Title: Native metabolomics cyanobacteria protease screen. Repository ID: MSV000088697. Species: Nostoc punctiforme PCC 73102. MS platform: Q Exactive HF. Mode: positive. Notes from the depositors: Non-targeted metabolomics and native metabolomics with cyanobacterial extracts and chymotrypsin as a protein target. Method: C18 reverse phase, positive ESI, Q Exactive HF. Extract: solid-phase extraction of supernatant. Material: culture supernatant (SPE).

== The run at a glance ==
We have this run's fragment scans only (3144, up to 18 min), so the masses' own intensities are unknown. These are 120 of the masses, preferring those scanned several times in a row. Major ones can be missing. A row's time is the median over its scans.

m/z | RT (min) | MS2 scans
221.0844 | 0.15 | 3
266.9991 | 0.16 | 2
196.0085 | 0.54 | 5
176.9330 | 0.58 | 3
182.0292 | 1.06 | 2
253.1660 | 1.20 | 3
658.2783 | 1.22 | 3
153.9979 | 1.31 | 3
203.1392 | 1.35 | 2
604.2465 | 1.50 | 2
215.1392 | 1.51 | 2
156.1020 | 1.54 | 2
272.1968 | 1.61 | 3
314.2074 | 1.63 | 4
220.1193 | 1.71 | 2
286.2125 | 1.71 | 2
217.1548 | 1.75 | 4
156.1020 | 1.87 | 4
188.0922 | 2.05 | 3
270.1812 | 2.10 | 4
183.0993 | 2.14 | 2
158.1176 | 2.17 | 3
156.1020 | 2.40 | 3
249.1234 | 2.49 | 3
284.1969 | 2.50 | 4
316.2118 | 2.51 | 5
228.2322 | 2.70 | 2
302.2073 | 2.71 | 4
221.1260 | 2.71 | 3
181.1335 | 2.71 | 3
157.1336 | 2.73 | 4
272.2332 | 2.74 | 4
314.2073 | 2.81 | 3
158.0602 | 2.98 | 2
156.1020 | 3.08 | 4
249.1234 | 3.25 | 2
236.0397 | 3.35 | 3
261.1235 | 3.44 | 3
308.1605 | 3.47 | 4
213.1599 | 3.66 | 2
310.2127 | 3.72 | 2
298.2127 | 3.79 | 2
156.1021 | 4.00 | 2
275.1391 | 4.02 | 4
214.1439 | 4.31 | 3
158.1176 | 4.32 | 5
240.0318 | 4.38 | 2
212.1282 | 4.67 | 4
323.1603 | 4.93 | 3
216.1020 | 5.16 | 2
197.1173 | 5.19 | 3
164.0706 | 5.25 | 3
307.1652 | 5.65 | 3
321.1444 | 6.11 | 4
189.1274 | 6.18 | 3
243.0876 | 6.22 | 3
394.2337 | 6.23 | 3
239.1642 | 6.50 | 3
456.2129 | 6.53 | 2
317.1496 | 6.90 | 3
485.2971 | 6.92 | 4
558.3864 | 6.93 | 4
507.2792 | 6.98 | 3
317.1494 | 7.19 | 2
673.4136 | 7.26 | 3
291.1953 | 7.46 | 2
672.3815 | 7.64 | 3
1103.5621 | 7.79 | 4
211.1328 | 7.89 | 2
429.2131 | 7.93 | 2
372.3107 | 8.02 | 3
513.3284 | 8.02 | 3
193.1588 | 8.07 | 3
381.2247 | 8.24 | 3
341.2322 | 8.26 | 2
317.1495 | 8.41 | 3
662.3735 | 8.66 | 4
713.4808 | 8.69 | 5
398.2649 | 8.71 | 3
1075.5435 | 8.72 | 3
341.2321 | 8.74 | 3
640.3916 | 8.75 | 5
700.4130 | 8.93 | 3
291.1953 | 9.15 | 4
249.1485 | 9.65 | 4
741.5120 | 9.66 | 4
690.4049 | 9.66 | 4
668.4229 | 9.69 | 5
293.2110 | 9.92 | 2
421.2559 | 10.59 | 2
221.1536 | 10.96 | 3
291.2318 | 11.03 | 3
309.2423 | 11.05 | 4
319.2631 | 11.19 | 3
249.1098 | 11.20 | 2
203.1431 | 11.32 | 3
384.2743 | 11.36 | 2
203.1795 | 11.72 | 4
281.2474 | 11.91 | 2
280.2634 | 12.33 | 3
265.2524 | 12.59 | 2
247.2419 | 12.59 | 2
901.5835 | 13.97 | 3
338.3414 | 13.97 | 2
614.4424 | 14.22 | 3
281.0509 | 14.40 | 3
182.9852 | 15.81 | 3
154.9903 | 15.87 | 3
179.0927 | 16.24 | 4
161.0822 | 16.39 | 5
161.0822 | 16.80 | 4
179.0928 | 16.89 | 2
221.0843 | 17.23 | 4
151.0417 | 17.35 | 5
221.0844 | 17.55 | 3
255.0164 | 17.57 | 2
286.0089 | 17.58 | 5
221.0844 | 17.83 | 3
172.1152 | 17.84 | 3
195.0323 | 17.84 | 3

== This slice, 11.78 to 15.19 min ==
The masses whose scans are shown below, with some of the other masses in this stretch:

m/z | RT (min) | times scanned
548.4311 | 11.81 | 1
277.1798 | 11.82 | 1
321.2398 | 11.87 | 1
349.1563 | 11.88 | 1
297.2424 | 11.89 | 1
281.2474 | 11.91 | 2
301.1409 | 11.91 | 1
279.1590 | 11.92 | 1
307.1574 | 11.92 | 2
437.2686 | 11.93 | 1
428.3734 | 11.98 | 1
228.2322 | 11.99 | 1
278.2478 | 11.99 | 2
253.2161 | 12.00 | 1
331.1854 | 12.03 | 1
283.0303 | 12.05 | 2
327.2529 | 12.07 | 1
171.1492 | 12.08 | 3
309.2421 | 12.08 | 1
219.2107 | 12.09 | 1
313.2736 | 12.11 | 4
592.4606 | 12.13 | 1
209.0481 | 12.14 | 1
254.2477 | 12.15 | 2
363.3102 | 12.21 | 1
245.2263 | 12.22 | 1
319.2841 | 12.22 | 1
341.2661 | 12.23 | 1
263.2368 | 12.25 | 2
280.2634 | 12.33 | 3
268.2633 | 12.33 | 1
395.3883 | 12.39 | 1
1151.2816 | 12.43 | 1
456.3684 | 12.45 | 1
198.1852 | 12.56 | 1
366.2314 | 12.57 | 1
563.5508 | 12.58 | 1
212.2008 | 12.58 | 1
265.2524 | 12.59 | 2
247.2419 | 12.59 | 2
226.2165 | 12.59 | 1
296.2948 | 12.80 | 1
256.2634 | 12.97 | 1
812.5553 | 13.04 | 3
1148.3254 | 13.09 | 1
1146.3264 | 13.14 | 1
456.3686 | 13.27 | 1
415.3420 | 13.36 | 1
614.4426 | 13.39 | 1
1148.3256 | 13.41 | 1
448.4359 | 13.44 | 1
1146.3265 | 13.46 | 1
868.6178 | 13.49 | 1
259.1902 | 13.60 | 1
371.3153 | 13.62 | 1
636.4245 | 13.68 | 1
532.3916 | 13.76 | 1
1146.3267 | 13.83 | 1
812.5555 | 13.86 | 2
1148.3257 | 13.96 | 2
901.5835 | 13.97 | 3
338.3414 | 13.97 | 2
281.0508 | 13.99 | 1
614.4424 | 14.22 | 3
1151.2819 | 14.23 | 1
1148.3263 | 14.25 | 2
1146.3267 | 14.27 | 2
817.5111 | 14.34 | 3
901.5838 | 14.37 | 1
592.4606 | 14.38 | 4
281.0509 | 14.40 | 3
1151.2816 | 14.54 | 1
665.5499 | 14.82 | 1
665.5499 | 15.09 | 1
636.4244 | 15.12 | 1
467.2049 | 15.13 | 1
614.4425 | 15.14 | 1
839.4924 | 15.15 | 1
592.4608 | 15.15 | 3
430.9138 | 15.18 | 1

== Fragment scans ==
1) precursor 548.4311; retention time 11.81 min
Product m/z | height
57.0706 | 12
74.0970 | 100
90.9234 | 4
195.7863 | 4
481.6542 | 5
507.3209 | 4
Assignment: Likely formula C33H57NO5 ([M+H]+, ion C33H58NO5+).
Assigned peaks:
57.0706 = C4H9+
74.0970 = C4H12N+
Ranked candidates for C33H54O5 [M+NH4]+:
vitamin e succinate, Cc1c(C)c2c(c(C)c1OC(=O)CCC(=O)O)CCC(C)(CCCC(C)CCCC(C)CCCC(C)C)O2 (0.14)
something else (0.86)

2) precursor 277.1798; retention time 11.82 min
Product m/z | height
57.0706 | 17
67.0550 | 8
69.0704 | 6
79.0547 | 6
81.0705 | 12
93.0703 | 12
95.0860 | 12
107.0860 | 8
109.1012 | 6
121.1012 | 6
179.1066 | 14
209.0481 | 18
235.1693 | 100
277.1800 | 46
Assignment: Ion formula C17H25O3+; adduct and structure open.
Assigned peaks:
57.0706 = C4H9+
67.0550 = C5H7+
69.0704 = C5H9+
79.0547 = C6H7+
81.0705 = C6H9+
93.0703 = C7H9+
95.0860 = C7H11+
107.0860 = C8H11+
109.1012 = C8H13+
121.1012 = C9H13+
179.1066 = C11H15O2+ (loss of C6H10O)
235.1693 = C15H23O2+ (loss of C2H2O)
277.1800 = C17H25O3+ precursor

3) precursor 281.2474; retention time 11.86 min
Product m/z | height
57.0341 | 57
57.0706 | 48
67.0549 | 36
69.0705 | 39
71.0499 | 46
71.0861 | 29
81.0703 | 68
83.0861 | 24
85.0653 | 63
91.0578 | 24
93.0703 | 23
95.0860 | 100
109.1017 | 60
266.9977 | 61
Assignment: Ion formula C18H33O2+; adduct and structure open.
Assigned peaks:
57.0341 = C3H5O+
57.0706 = C4H9+
67.0549 = C5H7+
69.0705 = C5H9+
71.0499 = C4H7O+
71.0861 = C5H11+
81.0703 = C6H9+
83.0861 = C6H11+
85.0653 = C5H9O+
93.0703 = C7H9+
95.0860 = C7H11+
109.1017 = C8H13+

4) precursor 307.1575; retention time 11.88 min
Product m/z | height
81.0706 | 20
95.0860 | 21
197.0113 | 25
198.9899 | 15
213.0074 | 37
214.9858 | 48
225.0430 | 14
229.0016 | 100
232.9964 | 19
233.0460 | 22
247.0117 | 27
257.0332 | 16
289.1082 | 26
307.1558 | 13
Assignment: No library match. No confident formula. Low-mass fragments fit 95.0860 C7H11+.

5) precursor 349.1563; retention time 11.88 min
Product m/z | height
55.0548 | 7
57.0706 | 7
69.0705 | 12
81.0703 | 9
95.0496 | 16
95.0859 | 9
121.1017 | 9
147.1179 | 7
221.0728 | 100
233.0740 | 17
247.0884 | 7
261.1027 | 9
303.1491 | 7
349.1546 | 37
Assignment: Likely formula C20H25ClO3 ([M+H]+, ion C20H26ClO3+).
Assigned peaks:
55.0548 = C4H7+
57.0706 = C4H9+
69.0705 = C5H9+
81.0703 = C6H9+
95.0496 = C6H7O+
95.0859 = C7H11+
121.1017 = C9H13+
147.1179 = C11H15+
221.0728 = C13H14ClO+
233.0740 = C14H14ClO+
247.0884 = C15H16ClO+
349.1546 = C20H26ClO3+ precursor
Ranked candidates for C20H25ClO3 [M+H]+:
CC(C)c1cc2c(cc1Cl)C1(C)CCCC(C)(C(=O)O)C1CC2=O (0.11)
CC(C)c1cc(Cl)c2c(c1)C(=O)CC1C(C)(C(=O)O)CCCC21C (0.05)
something else (0.84)

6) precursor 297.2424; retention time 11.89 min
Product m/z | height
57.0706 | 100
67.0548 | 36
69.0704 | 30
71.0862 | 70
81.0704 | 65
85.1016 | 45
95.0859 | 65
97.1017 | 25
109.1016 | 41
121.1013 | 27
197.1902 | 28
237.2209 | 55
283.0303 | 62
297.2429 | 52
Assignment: Ion formula C18H33O3+; adduct and structure open.
Assigned peaks:
57.0706 = C4H9+
67.0548 = C5H7+
69.0704 = C5H9+
71.0862 = C5H11+
81.0704 = C6H9+
85.1016 = C6H13+
95.0859 = C7H11+
97.1017 = C7H13+
109.1016 = C8H13+
121.1013 = C9H13+
197.1902 = C13H25O+
297.2429 = C18H33O3+ precursor

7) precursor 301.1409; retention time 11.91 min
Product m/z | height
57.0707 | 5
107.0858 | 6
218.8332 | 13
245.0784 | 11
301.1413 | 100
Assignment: Likely formula C16H22O4 ([M+Na]+, ion C16H22NaO4+).
Assigned peaks:
57.0707 = C4H9+
107.0858 = C8H11+
245.0784 = C12H14NaO4+ (loss of C4H8)
301.1413 = C16H22NaO4+ precursor

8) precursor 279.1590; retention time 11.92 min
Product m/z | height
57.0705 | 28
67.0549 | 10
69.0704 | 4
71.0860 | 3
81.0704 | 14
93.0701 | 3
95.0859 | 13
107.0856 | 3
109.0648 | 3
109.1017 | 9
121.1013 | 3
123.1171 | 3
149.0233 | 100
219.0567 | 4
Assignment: Appears at about the same time as scan 7, and together they fit one molecule, C16H22O4, as [M+Na]+ there and [M+H]+ here. Tentatively Dibutyl phthalate, CCCCOC(=O)c1ccccc1C(=O)OCCCC or a related isomer (C16H22O4, [M+H]+). Class: Benzene and substituted derivatives.
Assigned peaks:
57.0705 = C4H9+
67.0549 = C5H7+
69.0704 = C5H9+
81.0704 = C6H9+
95.0859 = C7H11+
109.1017 = C8H13+
149.0233 = C8H5O3+

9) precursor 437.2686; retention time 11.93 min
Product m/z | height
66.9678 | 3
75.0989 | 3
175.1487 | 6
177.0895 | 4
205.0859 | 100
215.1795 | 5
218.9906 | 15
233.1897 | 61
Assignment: Ion formula C28H37O4+; adduct and structure open.
Assigned peaks:
175.1487 = C13H19+
205.0859 = C12H13O3+
215.1795 = C16H23+
233.1897 = C16H25O+

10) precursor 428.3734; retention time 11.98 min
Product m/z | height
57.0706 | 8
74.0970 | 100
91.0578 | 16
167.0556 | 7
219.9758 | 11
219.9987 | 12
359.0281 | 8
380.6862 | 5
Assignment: Best ion formula, uncertain: C25H50NO4+. The call may need more than this one scan.
Assigned peaks:
57.0706 = C4H9+
74.0970 = C4H12N+
Ranked candidates for C25H50NO4 [M]+:
CCCCCCCCC=CCCCCCCCC(=O)OCC[N+](C)(CCO)CCO (0.15)
CCCCCCCCCCCCCCCC(CC(=O)OCC[N+](C)(C)C)OC(C)=O (in silico) (0.03)
something else (0.82)

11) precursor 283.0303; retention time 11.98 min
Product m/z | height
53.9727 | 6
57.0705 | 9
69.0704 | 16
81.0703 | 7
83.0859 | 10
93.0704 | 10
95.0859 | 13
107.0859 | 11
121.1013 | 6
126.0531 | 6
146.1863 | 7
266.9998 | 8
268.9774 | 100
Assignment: Reads as inorganic or metal-containing ion. A better scan would help confirm this.

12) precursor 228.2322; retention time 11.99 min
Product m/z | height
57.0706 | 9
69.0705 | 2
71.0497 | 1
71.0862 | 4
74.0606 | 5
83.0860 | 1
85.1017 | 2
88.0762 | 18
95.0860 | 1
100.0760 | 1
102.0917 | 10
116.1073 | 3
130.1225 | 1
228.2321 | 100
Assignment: [M+H]+ of C14H29NO: Tetradecanamide, CCCCCCCCCCCCCC(N)=O, or an isomer much like it. Class: Fatty Acyls.
Assigned peaks:
57.0706 = C4H9+
69.0705 = C5H9+
71.0862 = C5H11+
74.0606 = C3H8NO+
83.0860 = C6H11+
85.1017 = C6H13+
88.0762 = C4H10NO+
95.0860 = C7H11+
100.0760 = C5H10NO+
102.0917 = C5H12NO+
116.1073 = C6H14NO+
130.1225 = C7H16NO+ (loss of C7H14)
228.2321 = C14H30NO+ precursor

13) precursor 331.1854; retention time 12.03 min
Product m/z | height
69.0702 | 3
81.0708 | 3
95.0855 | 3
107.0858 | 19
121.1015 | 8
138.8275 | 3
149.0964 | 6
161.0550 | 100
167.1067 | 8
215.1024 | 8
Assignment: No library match. No confident formula. Low-mass fragments fit 149.0964 C10H13O+, 121.1015 C9H13+, 107.0858 C8H11+.

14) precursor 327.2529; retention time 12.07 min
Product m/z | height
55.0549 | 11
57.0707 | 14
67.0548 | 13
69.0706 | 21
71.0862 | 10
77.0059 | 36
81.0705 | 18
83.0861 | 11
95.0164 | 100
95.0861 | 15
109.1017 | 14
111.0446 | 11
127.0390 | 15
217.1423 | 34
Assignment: Best ion formula, uncertain: C19H35O4+.

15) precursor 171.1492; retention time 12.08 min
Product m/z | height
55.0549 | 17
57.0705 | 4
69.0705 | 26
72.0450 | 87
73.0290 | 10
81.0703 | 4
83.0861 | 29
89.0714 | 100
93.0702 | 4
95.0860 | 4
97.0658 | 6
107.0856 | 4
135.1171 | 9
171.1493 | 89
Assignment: Tentatively 3-Cyclohexyl-1,1-dimethylurea, CN(C)C(=O)NC1CCCCC1 or a related isomer (C9H18N2O, [M+H]+).
Assigned peaks:
55.0549 = C4H7+
69.0705 = C5H9+
72.0450 = C3H6NO+ (loss of C6H13N)
83.0861 = C6H11+ (loss of C3H8N2O)
89.0714 = C3H9N2O+ (loss of C6H10)
93.0702 = C7H9+
97.0658 = C6H9O+ (loss of C3H10N2)
171.1493 = C9H19N2O+ precursor
Ranked candidates for C9H18N2O [M+H]+:
3-Cyclohexyl-1,1-dimethylurea, CN(C)C(=O)NC1CCCCC1 (0.30)
something else (0.70)

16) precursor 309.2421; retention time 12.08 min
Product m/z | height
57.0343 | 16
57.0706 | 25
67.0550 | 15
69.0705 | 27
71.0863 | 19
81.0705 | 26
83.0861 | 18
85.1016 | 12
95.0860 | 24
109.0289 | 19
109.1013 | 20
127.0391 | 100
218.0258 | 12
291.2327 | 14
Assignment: Ion formula C19H33O3+; adduct and structure open.
Assigned peaks:
57.0343 = C3H5O+
57.0706 = C4H9+
67.0550 = C5H7+
69.0705 = C5H9+
71.0863 = C5H11+
81.0705 = C6H9+
83.0861 = C6H11+
85.1016 = C6H13+
95.0860 = C7H11+
109.0289 = C6H5O2+
109.1013 = C8H13+
127.0391 = C6H7O3+
291.2327 = C19H31O2+ (loss of H2O)

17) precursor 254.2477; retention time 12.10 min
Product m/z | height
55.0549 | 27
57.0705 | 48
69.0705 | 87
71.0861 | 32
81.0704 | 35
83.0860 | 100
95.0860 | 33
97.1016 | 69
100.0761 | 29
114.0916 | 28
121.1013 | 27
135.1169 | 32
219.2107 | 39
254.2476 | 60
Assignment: Likely formula C16H31NO ([M+H]+, ion C16H32NO+). Class: Fatty Acyls.
Assigned peaks:
55.0549 = C4H7+
57.0705 = C4H9+
69.0705 = C5H9+
71.0861 = C5H11+
81.0704 = C6H9+
83.0860 = C6H11+
95.0860 = C7H11+
97.1016 = C7H13+
100.0761 = C5H10NO+
114.0916 = C6H12NO+
121.1013 = C9H13+
135.1169 = C10H15+
219.2107 = C16H27+ (loss of H2O + NH3)
254.2476 = C16H32NO+ precursor

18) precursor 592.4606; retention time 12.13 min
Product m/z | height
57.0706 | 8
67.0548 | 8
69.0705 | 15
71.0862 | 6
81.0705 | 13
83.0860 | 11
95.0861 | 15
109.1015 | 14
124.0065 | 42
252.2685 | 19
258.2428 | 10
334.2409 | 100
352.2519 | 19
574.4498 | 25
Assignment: Tentatively CC(C)CCCCCCCCCCCC(O)C(CS(=O)(=O)O)NC(=O)C(O)CCCCCCCCCCC(C)C or a related isomer (C32H65NO6S, [M+H]+). Class: Fatty Acyls.
Assigned peaks:
57.0706 = C4H9+
67.0548 = C5H7+
69.0705 = C5H9+
71.0862 = C5H11+
81.0705 = C6H9+
83.0860 = C6H11+
95.0861 = C7H11+
109.1015 = C8H13+
124.0065 = C2H6NO3S+
252.2685 = C17H34N+
258.2428 = C15H32NO2+
334.2409 = C17H36NO3S+
352.2519 = C17H38NO4S+
574.4498 = C32H64NO5S+ (loss of H2O)
Ranked candidates for C32H65NO6S [M+H]+:
CC(C)CCCCCCCCCCCC(O)C(CS(=O)(=O)O)NC(=O)C(O)CCCCCCCCCCC(C)C (0.35)
CCCCCCCCCCCCCCC(O)C(CS(=O)(=O)O)NC(=O)C(O)CCCCCCCCCCCCC (0.12)
something else (0.53)

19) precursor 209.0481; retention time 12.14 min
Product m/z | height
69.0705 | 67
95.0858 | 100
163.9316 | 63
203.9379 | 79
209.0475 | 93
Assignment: Reads as inorganic or metal-containing ion. A better scan would help confirm this.

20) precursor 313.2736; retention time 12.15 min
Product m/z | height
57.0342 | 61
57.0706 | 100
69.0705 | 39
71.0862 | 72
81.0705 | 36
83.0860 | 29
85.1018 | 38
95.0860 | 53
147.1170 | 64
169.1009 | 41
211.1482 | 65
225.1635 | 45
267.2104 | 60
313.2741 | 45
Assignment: Tentatively the lipid MG 16:0 (C19H38O4, [M+H-H2O]+).
Assigned peaks:
57.0342 = C3H5O+
57.0706 = C4H9+
69.0705 = C5H9+
71.0862 = C5H11+
81.0705 = C6H9+
83.0860 = C6H11+
85.1018 = C6H13+
95.0860 = C7H11+
147.1170 = C11H15+
313.2741 = C19H37O3+ precursor

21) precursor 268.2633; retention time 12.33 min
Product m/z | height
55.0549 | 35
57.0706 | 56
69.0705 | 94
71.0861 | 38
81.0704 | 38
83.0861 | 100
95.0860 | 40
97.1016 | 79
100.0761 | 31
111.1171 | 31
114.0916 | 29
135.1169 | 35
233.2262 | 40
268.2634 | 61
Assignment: Ion formula C17H34NO+; adduct and structure open. Class: Fatty Acyls.
Assigned peaks:
55.0549 = C4H7+
57.0706 = C4H9+
69.0705 = C5H9+
71.0861 = C5H11+
81.0704 = C6H9+
83.0861 = C6H11+
95.0860 = C7H11+
97.1016 = C7H13+
100.0761 = C5H10NO+
111.1171 = C8H15+
114.0916 = C6H12NO+
135.1169 = C10H15+
233.2262 = C17H29+ (loss of H2O + NH3)
268.2634 = C17H34NO+ precursor

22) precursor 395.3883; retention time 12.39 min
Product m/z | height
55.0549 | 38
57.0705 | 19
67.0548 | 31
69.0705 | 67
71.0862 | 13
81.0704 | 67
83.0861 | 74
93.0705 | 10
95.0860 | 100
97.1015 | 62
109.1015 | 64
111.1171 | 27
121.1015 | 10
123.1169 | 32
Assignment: Ion formula C26H51O2+; adduct and structure open.
Assigned peaks:
55.0549 = C4H7+
57.0705 = C4H9+
67.0548 = C5H7+
69.0705 = C5H9+
71.0862 = C5H11+
81.0704 = C6H9+
83.0861 = C6H11+
93.0705 = C7H9+
95.0860 = C7H11+
97.1015 = C7H13+
109.1015 = C8H13+
111.1171 = C8H15+
121.1015 = C9H13+
123.1169 = C9H15+

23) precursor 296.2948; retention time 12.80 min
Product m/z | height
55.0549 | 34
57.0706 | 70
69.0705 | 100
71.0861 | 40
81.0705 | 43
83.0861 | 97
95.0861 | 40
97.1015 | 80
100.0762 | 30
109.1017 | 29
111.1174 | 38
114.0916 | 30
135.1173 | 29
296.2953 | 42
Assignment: Ion formula C19H38NO+; adduct and structure open. Class: Fatty Acyls.
Assigned peaks:
55.0549 = C4H7+
57.0706 = C4H9+
69.0705 = C5H9+
71.0861 = C5H11+
81.0705 = C6H9+
83.0861 = C6H11+
95.0861 = C7H11+
97.1015 = C7H13+
100.0762 = C5H10NO+
109.1017 = C8H13+
111.1174 = C8H15+
114.0916 = C6H12NO+
135.1173 = C10H15+
296.2953 = C19H38NO+ precursor

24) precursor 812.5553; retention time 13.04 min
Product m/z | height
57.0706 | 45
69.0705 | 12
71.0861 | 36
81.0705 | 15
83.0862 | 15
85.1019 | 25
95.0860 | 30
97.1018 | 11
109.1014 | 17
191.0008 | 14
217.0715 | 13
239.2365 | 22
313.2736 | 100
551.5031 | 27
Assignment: sulfoquinovosyldiacylglycerol; SQDG 16:0_16:0; C41H78O12S; [M+NH4]+. The spectrum gives chain length, not branching or attachment site.
Assigned peaks:
57.0706 = C4H9+
69.0705 = C5H9+
71.0861 = C5H11+
81.0705 = C6H9+
83.0862 = C6H11+
85.1019 = C6H13+
95.0860 = C7H11+
97.1018 = C7H13+
109.1014 = C8H13+
191.0008 = C6H7O5S+
217.0715 = C9H13O6+
239.2365 = C16H31O+
313.2736 = C19H37O3+
551.5031 = C35H67O4+

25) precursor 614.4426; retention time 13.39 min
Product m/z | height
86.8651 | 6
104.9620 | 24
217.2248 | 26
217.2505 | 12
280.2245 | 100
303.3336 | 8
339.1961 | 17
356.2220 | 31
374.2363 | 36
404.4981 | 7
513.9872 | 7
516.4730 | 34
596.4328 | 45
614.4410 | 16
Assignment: Tentatively CC(C)CCCCCCCCCCCC(O)C(CS(=O)(=O)O)NC(=O)C(O)CCCCCCCCCCC(C)C or a related isomer (C32H65NO6S, [M+Na]+). Class: Fatty Acyls. Another ion of the same compound would help confirm this.
Assigned peaks:
104.9620 = H2NaO3S+
280.2245 = C15H31NNaO2+
374.2363 = C19H36NO4S+
596.4328 = C32H63NNaO5S+ (loss of H2O)
614.4410 = C32H65NNaO6S+ precursor

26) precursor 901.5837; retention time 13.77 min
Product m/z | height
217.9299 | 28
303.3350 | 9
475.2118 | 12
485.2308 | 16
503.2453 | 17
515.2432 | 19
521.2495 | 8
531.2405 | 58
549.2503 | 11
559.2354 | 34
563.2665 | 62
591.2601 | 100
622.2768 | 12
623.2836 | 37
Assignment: Likely formula C56H76N4O6 ([M+H]+, ion C56H77N4O6+). Class: Tetrapyrroles and derivatives.
Assigned peaks:
475.2118 = C29H31O6+
485.2308 = C29H31N3O4+•
515.2432 = C32H35O6+
531.2405 = C33H31N4O3+
549.2503 = C33H33N4O4+
559.2354 = C34H31N4O4+
563.2665 = C34H35N4O4+
591.2601 = C35H35N4O5+

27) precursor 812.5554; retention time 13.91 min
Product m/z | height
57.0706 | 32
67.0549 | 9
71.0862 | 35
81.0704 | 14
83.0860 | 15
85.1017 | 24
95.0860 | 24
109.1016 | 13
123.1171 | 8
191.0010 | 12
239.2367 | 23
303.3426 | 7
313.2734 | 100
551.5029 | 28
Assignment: The fragments point to sulfoquinovosyldiacylglycerol: SQDG 16:0_16:0, C41H78O12S, [M+NH4]+. The spectrum gives chain length, not branching or attachment site.
Assigned peaks:
57.0706 = C4H9+
67.0549 = C5H7+
71.0862 = C5H11+
81.0704 = C6H9+
83.0860 = C6H11+
85.1017 = C6H13+
95.0860 = C7H11+
109.1016 = C8H13+
123.1171 = C9H15+
191.0010 = C6H7O5S+
239.2367 = C16H31O+

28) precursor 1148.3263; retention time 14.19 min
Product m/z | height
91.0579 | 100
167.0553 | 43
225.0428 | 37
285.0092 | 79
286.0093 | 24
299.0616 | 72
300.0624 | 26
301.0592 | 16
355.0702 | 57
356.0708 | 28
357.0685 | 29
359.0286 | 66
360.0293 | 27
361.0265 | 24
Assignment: Reads as siloxane background ion.

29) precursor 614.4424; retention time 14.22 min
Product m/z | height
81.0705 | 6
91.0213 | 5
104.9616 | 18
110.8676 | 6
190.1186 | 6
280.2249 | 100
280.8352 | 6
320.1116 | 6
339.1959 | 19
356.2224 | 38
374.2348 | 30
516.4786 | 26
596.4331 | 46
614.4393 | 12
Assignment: Tentatively CC(C)CCCCCCCCCCCC(O)C(CS(=O)(=O)O)NC(=O)C(O)CCCCCCCCCCC(C)C or a related isomer (C32H65NO6S, [M+Na]+). Class: Fatty Acyls. Another ion of the same compound would help confirm this.
Assigned peaks:
81.0705 = C6H9+
91.0213 = C3H7OS+
104.9616 = H2NaO3S+
280.2249 = C15H31NNaO2+
374.2348 = C17H37NNaO4S+
596.4331 = C32H63NNaO5S+ (loss of H2O)
614.4393 = C32H65NNaO6S+ precursor

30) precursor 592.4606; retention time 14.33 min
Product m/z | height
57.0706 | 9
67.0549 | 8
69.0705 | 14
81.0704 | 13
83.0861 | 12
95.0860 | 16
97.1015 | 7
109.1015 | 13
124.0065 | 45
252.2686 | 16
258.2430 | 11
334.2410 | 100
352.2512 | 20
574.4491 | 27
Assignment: Tentatively CC(C)CCCCCCCCCCCC(O)C(CS(=O)(=O)O)NC(=O)C(O)CCCCCCCCCCC(C)C or a related isomer (C32H65NO6S, [M+H]+). Class: Fatty Acyls.
Assigned peaks:
57.0706 = C4H9+
67.0549 = C5H7+
69.0705 = C5H9+
81.0704 = C6H9+
83.0861 = C6H11+
95.0860 = C7H11+
97.1015 = C7H13+
109.1015 = C8H13+
124.0065 = C2H6NO3S+
252.2686 = C17H34N+
258.2430 = C15H32NO2+
334.2410 = C17H36NO3S+
Ranked candidates for C32H65NO6S [M+H]+:
CC(C)CCCCCCCCCCCC(O)C(CS(=O)(=O)O)NC(=O)C(O)CCCCCCCCCCC(C)C (0.35)
CCCCCCCCCCCCCCC(O)C(CS(=O)(=O)O)NC(=O)C(O)CCCCCCCCCCCCC (0.12)
something else (0.53)

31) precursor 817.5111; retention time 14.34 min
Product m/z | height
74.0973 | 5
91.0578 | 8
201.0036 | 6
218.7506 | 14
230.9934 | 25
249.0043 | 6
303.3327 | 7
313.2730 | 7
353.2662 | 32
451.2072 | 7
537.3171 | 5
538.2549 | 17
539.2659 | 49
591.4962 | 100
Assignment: Likely the lipid SQDG 32:0 (C41H78O12S, [M+Na]+). Another ion of the same compound would help confirm this.
Assigned peaks:
91.0578 = C4H11S+
201.0036 = C7H5O7+
353.2662 = C19H38NaO4+

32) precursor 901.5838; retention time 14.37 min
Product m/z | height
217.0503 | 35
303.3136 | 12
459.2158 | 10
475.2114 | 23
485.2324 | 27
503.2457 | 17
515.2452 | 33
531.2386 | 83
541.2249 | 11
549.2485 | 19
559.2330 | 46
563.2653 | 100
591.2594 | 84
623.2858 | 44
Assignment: Likely formula C56H76N4O6 ([M+H]+, ion C56H77N4O6+). Class: Tetrapyrroles and derivatives.
Assigned peaks:
217.0503 = C12H9O4+
485.2324 = C31H33O5+
503.2457 = C32H31N4O2+
531.2386 = C30H33N3O6+•
541.2249 = C36H31NO4+•
563.2653 = C34H35N4O4+

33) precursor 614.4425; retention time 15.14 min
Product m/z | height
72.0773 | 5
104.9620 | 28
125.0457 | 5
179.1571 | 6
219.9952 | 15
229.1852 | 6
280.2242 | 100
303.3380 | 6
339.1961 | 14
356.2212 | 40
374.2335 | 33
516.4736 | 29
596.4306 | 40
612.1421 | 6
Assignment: Ion formula C32H65NNaO6S+; adduct and structure open. Another ion of the same compound would help confirm this.

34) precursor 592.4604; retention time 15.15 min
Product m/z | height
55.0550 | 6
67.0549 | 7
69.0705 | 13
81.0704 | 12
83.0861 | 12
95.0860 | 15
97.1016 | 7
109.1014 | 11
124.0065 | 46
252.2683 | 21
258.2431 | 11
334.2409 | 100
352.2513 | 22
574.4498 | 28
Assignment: Tentatively CC(C)CCCCCCCCCCCC(O)C(CS(=O)(=O)O)NC(=O)C(O)CCCCCCCCCCC(C)C or a related isomer (C32H65NO6S, [M+H]+). Class: Fatty Acyls.
Assigned peaks:
55.0550 = C4H7+
67.0549 = C5H7+
69.0705 = C5H9+
81.0704 = C6H9+
83.0861 = C6H11+
95.0860 = C7H11+
97.1016 = C7H13+
109.1014 = C8H13+
124.0065 = C2H6NO3S+
252.2683 = C17H34N+
258.2431 = C15H32NO2+
334.2409 = C17H36NO3S+
574.4498 = C32H64NO5S+ (loss of H2O)
Ranked candidates for C32H65NO6S [M+H]+:
CC(C)CCCCCCCCCCCC(O)C(CS(=O)(=O)O)NC(=O)C(O)CCCCCCCCCCC(C)C (0.35)
CCCCCCCCCCCCCCC(O)C(CS(=O)(=O)O)NC(=O)C(O)CCCCCCCCCCCCC (0.12)
something else (0.53)

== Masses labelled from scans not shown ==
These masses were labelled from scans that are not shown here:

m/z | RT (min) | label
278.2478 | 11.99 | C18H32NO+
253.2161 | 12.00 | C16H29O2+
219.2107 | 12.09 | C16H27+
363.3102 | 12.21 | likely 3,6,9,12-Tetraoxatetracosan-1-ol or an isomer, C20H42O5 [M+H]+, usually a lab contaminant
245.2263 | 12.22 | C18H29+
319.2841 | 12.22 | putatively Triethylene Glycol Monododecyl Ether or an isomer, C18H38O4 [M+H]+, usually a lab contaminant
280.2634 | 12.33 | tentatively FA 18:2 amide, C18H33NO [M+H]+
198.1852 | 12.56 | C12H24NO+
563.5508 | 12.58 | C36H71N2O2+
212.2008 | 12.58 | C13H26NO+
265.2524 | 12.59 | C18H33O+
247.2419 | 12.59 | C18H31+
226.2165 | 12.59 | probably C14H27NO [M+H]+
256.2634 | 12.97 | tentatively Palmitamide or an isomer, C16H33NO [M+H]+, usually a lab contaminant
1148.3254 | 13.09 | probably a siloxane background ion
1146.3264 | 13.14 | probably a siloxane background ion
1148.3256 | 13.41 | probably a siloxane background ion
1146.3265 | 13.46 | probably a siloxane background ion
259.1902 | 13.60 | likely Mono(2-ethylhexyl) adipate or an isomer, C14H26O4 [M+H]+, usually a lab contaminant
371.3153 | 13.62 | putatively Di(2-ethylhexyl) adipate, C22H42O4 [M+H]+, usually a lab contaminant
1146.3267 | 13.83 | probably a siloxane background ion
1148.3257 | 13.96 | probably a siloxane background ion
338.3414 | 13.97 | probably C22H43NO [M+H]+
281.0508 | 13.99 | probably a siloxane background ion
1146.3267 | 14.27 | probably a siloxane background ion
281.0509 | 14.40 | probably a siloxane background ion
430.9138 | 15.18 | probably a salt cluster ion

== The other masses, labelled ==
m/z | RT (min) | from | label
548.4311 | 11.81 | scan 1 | probably C33H57NO5 [M+H]+
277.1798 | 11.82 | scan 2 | C17H25O3+
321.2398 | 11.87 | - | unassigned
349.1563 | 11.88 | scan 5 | probably C20H25ClO3 [M+H]+
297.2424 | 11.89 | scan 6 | C18H33O3+
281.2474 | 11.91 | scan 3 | C18H33O2+
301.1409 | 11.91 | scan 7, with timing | probably [M+Na]+ of the molecule that gives 279.1590 (tentatively Dibutyl phthalate or an isomer), usually a lab contaminant
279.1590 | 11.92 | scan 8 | tentatively Dibutyl phthalate or an isomer, C16H22O4 [M+H]+, usually a lab contaminant
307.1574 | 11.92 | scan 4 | unassigned
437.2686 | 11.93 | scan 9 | C28H37O4+
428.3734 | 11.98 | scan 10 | tentatively C25H50NO4+
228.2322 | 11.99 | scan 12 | Tetradecanamide or an isomer, C14H29NO [M+H]+, usually a lab contaminant
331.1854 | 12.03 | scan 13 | unassigned
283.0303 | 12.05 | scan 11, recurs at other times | probably an inorganic or metal-containing ion (perhaps background, or a peak's tail)
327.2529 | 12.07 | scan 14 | tentatively C19H35O4+
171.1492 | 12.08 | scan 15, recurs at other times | tentatively 3-Cyclohexyl-1,1-dimethylurea or an isomer, C9H18N2O [M+H]+ (perhaps background, or a peak's tail)
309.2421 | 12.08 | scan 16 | C19H33O3+
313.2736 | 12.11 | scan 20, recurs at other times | tentatively MG 16:0, C19H38O4 [M+H-H2O]+ (perhaps background, or a peak's tail)
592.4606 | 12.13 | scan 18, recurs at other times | tentatively CC(C)CCCCCCCCCCCC(O)C(CS(=O)(=O)O)NC(=O)C(O)CCCCCCCCCCC(C)C or an isomer, C32H65NO6S [M+H]+ (perhaps background, or a peak's tail)
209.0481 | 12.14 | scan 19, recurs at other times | probably an inorganic or metal-containing ion (perhaps background, or a peak's tail)
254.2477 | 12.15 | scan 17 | probably C16H31NO [M+H]+
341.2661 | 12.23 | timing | probably [M+Na]+ of the molecule that gives 319.2841 (putatively Triethylene Glycol Monododecyl Ether or an isomer), usually a lab contaminant
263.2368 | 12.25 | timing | probably [M+H-NH3]+ of the molecule that gives 280.2634 (tentatively FA 18:2 amide)
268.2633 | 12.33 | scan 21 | C17H34NO+
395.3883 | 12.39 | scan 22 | C26H51O2+
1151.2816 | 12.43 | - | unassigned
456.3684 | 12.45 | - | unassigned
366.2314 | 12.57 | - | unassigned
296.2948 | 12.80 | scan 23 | C19H38NO+
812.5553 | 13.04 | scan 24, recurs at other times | SQDG 16:0_16:0, C41H78O12S [M+NH4]+ (perhaps background, or a peak's tail)
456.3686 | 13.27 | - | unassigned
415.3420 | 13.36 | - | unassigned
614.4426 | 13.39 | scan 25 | tentatively CC(C)CCCCCCCCCCCC(O)C(CS(=O)(=O)O)NC(=O)C(O)CCCCCCCCCCC(C)C or an isomer, C32H65NO6S [M+Na]+
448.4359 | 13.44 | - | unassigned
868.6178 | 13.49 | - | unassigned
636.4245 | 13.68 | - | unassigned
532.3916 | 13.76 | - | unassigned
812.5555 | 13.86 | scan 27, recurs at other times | SQDG 16:0_16:0, C41H78O12S [M+NH4]+ (perhaps background, or a peak's tail)
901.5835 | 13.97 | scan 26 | probably C56H76N4O6 [M+H]+
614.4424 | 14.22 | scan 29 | tentatively CC(C)CCCCCCCCCCCC(O)C(CS(=O)(=O)O)NC(=O)C(O)CCCCCCCCCCC(C)C or an isomer, C32H65NO6S [M+Na]+
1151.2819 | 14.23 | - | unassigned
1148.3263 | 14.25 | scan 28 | probably a siloxane background ion
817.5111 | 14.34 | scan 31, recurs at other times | likely SQDG 32:0, C41H78O12S [M+Na]+ (perhaps background, or a peak's tail)
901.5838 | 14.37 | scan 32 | probably C56H76N4O6 [M+H]+
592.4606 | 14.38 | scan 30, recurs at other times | tentatively CC(C)CCCCCCCCCCCC(O)C(CS(=O)(=O)O)NC(=O)C(O)CCCCCCCCCCC(C)C or an isomer, C32H65NO6S [M+H]+ (perhaps background, or a peak's tail)
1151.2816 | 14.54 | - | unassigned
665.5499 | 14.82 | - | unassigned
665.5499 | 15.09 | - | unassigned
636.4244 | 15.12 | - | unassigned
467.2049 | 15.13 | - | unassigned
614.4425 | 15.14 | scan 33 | probably C32H65NNaO6S+
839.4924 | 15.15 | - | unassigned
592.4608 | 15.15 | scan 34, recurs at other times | tentatively CC(C)CCCCCCCCCCCC(O)C(CS(=O)(=O)O)NC(=O)C(O)CCCCCCCCCCC(C)C or an isomer, C32H65NO6S [M+H]+ (perhaps background, or a peak's tail)

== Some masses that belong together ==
- At 11.92 min, 2 masses probably come from one molecule, tentatively Dibutyl phthalate or an isomer (C16H22O4), usually a lab contaminant: 279.1590 [M+H]+ and 301.1409 [M+Na]+.
- At 12.22 min, 2 masses probably come from one molecule, putatively Triethylene Glycol Monododecyl Ether or an isomer (C18H38O4), usually a lab contaminant: 319.2841 [M+H]+ and 341.2661 [M+Na]+.
- At 12.33 min, 2 masses probably come from one molecule, tentatively FA 18:2 amide (C18H33NO): 280.2634 [M+H]+ and 263.2368 [M+H-NH3]+.